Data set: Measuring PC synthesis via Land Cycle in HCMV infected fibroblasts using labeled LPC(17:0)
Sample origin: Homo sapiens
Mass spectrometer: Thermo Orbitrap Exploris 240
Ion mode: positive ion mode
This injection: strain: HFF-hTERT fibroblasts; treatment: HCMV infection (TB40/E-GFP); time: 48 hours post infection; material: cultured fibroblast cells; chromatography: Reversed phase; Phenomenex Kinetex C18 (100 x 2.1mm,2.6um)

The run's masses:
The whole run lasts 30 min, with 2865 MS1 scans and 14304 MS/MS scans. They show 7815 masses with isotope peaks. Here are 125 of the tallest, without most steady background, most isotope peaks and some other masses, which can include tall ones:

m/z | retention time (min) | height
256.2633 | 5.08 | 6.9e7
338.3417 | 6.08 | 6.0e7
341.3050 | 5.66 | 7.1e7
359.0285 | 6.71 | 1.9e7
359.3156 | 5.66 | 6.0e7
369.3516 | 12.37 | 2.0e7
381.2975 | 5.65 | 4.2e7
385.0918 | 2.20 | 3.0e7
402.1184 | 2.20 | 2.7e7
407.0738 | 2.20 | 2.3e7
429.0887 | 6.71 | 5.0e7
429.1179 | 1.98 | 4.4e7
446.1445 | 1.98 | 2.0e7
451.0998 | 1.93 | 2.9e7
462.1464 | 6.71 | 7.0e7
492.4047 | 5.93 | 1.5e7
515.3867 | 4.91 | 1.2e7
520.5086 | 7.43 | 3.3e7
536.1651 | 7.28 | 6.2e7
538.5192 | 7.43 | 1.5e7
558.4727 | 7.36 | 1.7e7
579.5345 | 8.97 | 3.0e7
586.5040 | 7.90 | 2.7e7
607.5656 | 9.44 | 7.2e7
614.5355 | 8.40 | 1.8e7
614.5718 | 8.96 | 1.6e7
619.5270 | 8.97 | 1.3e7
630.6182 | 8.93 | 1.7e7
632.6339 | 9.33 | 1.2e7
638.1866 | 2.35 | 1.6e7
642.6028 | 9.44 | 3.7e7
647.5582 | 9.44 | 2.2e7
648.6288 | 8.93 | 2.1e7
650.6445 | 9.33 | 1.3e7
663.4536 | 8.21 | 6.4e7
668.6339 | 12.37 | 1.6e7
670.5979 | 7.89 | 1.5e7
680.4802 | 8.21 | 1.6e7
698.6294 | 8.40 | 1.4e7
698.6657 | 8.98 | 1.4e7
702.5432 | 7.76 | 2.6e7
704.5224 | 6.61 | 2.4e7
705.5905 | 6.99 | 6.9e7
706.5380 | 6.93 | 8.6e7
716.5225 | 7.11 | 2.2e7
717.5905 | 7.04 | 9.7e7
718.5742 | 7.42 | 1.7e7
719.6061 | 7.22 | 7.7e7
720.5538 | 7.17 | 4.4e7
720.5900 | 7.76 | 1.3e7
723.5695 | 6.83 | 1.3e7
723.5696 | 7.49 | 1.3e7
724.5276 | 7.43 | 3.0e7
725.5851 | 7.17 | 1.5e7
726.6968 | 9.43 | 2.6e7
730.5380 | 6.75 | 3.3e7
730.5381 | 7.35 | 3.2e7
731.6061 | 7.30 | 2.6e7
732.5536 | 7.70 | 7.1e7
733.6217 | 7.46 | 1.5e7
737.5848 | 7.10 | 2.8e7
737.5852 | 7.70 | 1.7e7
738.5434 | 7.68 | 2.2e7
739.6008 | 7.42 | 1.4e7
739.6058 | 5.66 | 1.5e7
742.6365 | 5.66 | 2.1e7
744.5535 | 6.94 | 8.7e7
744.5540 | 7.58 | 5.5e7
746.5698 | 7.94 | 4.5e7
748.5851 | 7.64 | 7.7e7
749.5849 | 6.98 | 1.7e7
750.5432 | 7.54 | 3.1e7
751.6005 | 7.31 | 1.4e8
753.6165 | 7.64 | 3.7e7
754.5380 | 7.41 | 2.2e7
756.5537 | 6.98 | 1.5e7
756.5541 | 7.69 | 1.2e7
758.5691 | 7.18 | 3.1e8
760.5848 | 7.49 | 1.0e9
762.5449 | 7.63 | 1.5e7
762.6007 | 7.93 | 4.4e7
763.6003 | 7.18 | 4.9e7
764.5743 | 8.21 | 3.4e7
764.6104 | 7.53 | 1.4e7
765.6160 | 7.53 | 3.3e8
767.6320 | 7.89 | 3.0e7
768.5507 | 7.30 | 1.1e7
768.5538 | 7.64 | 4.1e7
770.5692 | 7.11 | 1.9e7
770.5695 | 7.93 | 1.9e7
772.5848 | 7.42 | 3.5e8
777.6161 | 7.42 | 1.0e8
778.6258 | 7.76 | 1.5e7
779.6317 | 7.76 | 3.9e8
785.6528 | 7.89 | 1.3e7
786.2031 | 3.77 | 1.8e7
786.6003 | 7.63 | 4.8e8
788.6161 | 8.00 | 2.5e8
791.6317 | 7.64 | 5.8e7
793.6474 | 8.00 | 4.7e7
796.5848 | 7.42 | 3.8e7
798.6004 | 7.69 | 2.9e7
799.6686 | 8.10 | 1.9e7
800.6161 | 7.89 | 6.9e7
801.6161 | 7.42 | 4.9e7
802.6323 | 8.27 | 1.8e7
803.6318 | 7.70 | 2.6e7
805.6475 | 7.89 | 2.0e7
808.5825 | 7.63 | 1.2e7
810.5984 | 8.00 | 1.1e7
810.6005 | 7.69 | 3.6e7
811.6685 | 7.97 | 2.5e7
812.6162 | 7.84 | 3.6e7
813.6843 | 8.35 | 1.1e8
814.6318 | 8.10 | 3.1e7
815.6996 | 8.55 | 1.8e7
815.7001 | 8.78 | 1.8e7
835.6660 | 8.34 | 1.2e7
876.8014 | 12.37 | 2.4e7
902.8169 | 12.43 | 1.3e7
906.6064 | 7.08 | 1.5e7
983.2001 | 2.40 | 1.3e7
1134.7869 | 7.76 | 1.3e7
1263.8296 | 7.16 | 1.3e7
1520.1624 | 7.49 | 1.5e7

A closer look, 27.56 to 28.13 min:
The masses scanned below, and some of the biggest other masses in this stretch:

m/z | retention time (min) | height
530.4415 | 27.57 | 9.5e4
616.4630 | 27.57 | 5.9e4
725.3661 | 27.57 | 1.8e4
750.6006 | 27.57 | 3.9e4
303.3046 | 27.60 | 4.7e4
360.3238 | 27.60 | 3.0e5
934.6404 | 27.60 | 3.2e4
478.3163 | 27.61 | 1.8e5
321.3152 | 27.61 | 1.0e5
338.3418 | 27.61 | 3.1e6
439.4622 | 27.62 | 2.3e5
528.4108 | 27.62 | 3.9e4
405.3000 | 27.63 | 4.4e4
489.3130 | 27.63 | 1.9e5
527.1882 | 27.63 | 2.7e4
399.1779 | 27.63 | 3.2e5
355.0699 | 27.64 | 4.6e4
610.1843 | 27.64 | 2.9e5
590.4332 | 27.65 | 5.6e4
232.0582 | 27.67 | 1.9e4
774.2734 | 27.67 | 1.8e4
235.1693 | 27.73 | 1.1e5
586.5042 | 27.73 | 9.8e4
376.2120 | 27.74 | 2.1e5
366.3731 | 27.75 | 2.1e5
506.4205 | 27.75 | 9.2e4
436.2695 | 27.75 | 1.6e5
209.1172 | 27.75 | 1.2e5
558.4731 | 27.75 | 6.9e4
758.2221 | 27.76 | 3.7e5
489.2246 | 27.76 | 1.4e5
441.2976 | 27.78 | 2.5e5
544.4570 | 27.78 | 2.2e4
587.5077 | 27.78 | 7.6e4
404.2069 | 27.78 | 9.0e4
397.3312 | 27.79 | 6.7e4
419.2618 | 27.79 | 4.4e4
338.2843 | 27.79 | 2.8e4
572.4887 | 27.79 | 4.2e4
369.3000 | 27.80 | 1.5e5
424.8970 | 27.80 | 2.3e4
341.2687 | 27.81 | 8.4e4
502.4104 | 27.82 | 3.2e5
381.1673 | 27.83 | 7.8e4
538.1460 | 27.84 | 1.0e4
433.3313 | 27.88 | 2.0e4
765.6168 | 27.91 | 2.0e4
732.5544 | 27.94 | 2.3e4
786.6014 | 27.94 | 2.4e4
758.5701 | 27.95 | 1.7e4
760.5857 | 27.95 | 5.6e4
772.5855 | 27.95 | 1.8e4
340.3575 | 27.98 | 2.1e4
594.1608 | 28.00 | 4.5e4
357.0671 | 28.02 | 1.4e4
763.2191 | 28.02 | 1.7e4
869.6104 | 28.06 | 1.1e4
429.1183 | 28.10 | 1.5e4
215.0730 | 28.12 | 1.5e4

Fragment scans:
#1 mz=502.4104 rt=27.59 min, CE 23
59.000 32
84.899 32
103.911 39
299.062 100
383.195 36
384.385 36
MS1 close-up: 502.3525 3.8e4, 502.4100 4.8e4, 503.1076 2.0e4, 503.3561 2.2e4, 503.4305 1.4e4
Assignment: Likely siloxane background ion. This scan alone may not settle the call. The spectrum may be mixed.

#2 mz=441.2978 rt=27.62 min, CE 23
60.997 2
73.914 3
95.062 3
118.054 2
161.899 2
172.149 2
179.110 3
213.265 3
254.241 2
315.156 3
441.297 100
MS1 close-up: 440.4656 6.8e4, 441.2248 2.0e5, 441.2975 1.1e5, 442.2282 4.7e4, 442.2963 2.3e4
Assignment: Best ion formula, uncertain: C26H42NaO4+. This ion alone may not settle the call. The spectrum may be mixed.

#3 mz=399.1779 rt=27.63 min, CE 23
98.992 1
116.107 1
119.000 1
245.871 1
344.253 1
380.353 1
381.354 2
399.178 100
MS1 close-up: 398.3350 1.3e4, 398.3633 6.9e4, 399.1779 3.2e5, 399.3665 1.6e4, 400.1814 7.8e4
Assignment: Best ion formula, uncertain: C21H28NaO6+. This ion alone may not settle the call.

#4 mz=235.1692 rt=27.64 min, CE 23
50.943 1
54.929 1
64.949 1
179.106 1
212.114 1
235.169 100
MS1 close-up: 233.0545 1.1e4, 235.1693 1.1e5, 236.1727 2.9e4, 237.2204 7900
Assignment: Best ion formula, uncertain: C15H23O2+.

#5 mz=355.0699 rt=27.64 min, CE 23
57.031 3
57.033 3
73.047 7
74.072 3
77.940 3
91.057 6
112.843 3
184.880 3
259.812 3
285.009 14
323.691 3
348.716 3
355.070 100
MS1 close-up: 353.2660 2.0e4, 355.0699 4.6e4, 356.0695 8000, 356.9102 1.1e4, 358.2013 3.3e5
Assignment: Likely siloxane background ion. This scan alone may not settle the call.

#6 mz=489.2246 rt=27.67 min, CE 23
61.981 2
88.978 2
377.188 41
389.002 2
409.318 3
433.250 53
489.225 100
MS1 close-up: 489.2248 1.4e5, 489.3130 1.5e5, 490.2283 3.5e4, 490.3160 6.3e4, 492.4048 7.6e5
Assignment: Unknown. The spectrum may be mixed.

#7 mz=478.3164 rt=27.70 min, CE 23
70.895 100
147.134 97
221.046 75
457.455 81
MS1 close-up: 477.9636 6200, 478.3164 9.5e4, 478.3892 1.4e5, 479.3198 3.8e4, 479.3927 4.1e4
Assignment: Best ion formula, uncertain: C27H44NO6+. This scan alone may not settle the call. Much of the strong signal is not assigned to this ion. The spectrum may be mixed.

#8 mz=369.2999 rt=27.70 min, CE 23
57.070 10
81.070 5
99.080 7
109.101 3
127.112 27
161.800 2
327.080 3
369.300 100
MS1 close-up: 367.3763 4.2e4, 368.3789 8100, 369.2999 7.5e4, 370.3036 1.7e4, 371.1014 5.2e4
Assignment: Best ion formula, uncertain: C22H41O4+.
Peak assignments: 369.300 = C22H41O4+ precursor; 127.112 = C8H15O+; 109.101 = C8H13+; 99.080 = C6H11O+; 81.070 = C6H9+; 57.070 = C4H9+

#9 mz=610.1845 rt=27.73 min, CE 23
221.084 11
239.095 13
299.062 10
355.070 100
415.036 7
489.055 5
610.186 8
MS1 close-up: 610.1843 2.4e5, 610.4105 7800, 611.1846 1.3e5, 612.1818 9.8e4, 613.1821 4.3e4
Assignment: Likely siloxane background ion.

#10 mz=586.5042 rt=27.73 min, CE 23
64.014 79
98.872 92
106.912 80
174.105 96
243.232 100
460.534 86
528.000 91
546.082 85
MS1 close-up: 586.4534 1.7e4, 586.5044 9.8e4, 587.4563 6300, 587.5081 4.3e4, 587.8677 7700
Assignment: Best ion formula, uncertain: C34H68NO6+. This scan alone may not settle the call. Much of the strong signal is not assigned to this ion.

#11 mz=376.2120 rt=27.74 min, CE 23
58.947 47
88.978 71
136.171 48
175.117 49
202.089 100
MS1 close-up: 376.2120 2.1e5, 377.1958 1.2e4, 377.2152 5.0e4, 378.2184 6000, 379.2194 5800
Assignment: Best ion formula, uncertain: C21H30NO5+. This ion alone may not settle the call. Much of the strong signal is not assigned to this ion.

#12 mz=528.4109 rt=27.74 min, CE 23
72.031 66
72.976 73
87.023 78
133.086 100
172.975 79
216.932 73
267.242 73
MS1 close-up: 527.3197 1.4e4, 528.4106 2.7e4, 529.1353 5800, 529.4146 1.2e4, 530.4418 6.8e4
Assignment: Best ion formula, uncertain: C26H58NO9+. This scan alone may not settle the call. Much of the strong signal is not assigned to this ion.

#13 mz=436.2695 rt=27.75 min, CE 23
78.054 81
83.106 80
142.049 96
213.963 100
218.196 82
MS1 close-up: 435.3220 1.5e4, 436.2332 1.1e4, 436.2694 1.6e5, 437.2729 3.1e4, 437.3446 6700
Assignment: Best ion formula, uncertain: C24H38NO6+. This scan alone may not settle the call. Much of the strong signal is not assigned to this ion.

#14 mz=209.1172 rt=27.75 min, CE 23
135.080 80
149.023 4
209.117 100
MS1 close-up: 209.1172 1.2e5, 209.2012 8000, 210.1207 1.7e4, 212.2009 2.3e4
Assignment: Ion C12H17O3+, likely [M+H]+ of C12H16O3; structure open.
Peak assignments: 209.117 = C12H17O3+ precursor; 135.080 = C9H11O+ loss of C3H6O2

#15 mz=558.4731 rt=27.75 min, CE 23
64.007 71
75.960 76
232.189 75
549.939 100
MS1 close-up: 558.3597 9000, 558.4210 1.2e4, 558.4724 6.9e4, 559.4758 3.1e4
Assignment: Best ion formula, uncertain: C32H64NO6+. This scan alone may not settle the call. Much of the strong signal is not assigned to this ion.

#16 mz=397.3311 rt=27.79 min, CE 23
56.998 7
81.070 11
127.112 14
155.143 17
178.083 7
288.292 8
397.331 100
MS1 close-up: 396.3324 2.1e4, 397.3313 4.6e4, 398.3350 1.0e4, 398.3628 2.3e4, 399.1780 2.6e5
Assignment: Best ion formula, uncertain: C24H45O4+.
Structure candidates for C24H44O4 [M+H]+, most likely first: CCCCC(CC)C(=O)OCC1CCC(COC(=O)C(CC)CCCC)CC1: 0.12; none of these: 0.88
Peak assignments: 397.331 = C24H45O4+ precursor; 155.143 = C10H19O+; 127.112 = C8H15O+; 81.070 = C6H9+; 56.998 = C2HO2+

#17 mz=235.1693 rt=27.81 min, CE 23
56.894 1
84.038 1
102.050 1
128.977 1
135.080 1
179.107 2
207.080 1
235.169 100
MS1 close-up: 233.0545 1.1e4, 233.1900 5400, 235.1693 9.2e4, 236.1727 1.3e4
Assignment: Composition C15H23O2+; not identified further.

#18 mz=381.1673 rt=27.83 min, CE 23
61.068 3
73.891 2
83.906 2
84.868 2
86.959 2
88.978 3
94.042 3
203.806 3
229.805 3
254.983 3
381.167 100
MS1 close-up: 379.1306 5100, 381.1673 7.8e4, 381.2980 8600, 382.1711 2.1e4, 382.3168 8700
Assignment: Best ion formula, uncertain: C21H26NaO5+. This ion alone may not settle the call.

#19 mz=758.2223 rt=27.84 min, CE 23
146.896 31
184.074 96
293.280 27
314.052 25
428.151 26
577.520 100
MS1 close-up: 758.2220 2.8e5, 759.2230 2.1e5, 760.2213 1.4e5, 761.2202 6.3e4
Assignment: Likely siloxane background ion. This scan alone may not settle the call.

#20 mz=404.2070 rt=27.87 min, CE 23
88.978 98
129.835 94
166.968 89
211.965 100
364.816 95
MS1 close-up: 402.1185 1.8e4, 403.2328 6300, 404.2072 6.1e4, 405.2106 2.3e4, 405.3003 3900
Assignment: Best ion formula, uncertain: C22H30NO6+. This scan alone may not settle the call. Much of the strong signal is not assigned to this ion.

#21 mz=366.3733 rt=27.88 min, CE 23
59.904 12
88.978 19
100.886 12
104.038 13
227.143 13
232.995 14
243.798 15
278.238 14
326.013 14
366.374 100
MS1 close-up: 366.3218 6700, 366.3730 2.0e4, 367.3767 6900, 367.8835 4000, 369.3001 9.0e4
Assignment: Best ion formula, uncertain: C24H48NO+. This scan alone may not settle the call. Much of the strong signal is not assigned to this ion.

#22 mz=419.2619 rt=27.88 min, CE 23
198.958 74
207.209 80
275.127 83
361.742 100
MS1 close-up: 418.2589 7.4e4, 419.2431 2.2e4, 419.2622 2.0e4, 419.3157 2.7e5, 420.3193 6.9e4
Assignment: Best ion formula, uncertain: C24H36NO5+. The selected precursor is its M+1 isotope peak. The spectrum may be mixed.

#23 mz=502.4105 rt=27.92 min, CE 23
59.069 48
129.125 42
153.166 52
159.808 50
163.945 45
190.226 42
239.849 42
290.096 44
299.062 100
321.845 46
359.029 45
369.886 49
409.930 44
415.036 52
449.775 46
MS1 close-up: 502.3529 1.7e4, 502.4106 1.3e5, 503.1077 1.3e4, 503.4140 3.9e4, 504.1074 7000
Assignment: Likely siloxane background ion. This scan alone may not settle the call.

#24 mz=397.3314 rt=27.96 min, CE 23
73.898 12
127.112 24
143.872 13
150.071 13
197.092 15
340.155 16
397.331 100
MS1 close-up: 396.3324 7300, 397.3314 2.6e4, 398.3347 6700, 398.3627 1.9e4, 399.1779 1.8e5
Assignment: Best ion formula, uncertain: C24H45O4+.

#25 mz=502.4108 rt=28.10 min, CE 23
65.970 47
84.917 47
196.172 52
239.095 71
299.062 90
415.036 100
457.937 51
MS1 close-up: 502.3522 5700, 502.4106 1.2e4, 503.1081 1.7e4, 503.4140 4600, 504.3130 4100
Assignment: Likely siloxane background ion. This scan alone may not settle the call. The spectrum may be mixed.

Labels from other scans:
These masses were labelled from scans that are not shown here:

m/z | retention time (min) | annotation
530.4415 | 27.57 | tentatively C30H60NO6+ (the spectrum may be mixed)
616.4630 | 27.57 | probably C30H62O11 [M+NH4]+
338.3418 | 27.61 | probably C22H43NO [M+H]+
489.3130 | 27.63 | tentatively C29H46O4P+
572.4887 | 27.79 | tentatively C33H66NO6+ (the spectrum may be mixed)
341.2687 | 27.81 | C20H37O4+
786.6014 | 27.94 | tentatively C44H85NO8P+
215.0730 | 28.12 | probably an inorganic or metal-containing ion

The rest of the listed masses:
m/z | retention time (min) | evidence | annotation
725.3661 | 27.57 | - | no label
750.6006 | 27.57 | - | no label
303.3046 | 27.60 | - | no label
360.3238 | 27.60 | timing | probably [M+Na]+ of the molecule that gives 338.3418 (C22H43NO)
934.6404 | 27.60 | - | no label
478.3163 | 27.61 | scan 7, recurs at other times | tentatively C27H44NO6+ (the spectrum may be mixed) (perhaps background, or a peak's tail)
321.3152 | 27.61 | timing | probably [M+H-NH3]+ of the molecule that gives 338.3418 (C22H43NO)
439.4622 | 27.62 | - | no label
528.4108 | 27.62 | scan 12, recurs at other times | tentatively C26H58NO9+ (the spectrum may be mixed) (perhaps background, or a peak's tail)
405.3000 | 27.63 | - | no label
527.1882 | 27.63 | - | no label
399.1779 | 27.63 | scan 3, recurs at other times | tentatively C21H28NaO6+ (perhaps background, or a peak's tail)
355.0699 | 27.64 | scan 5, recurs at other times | probably a siloxane background ion (perhaps background, or a peak's tail)
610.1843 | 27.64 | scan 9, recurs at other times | probably a siloxane background ion (perhaps background, or a peak's tail)
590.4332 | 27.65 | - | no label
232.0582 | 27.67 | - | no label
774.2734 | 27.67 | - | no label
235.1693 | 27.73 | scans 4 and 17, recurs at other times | tentatively C15H23O2+ (perhaps background, or a peak's tail)
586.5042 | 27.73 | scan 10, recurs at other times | tentatively C34H68NO6+ (the spectrum may be mixed) (perhaps background, or a peak's tail)
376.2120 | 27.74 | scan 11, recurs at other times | tentatively C21H30NO5+ (the spectrum may be mixed) (perhaps background, or a peak's tail)
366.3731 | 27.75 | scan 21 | tentatively C24H48NO+ (the spectrum may be mixed)
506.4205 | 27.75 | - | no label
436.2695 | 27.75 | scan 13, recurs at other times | tentatively C24H38NO6+ (the spectrum may be mixed) (perhaps background, or a peak's tail)
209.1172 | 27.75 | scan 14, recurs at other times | probably C12H16O3 [M+H]+ (perhaps background, or a peak's tail)
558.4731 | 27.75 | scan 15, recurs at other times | tentatively C32H64NO6+ (the spectrum may be mixed) (perhaps background, or a peak's tail)
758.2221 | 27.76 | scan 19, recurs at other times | probably a siloxane background ion (perhaps background, or a peak's tail)
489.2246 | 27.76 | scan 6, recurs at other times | no label (perhaps background, or a peak's tail)
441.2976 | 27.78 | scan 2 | tentatively C26H42NaO4+ (the spectrum may be mixed)
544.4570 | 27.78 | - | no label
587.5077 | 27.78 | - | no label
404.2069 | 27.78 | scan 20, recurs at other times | tentatively C22H30NO6+ (the spectrum may be mixed) (perhaps background, or a peak's tail)
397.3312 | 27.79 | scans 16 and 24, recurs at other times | tentatively C24H45O4+ (perhaps background, or a peak's tail)
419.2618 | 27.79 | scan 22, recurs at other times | perhaps an isotope peak of C24H36NO5+ (perhaps background, or a peak's tail)
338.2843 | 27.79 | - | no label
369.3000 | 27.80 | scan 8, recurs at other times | tentatively C22H41O4+ (perhaps background, or a peak's tail)
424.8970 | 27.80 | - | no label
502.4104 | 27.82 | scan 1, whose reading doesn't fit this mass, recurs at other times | no label (perhaps background, or a peak's tail)
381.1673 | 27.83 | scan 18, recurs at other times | tentatively C21H26NaO5+ (perhaps background, or a peak's tail)
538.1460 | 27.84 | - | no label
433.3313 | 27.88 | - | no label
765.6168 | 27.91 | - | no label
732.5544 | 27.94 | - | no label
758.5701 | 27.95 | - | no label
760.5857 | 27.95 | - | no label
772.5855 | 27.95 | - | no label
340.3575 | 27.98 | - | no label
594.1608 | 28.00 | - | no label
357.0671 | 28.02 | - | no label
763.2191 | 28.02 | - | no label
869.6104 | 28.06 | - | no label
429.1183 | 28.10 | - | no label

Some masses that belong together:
- At 27.61 min, 3 masses probably come from one molecule, C22H43NO: 338.3418 [M+H]+, 360.3238 [M+Na]+ and 321.3152 [M+H-NH3]+.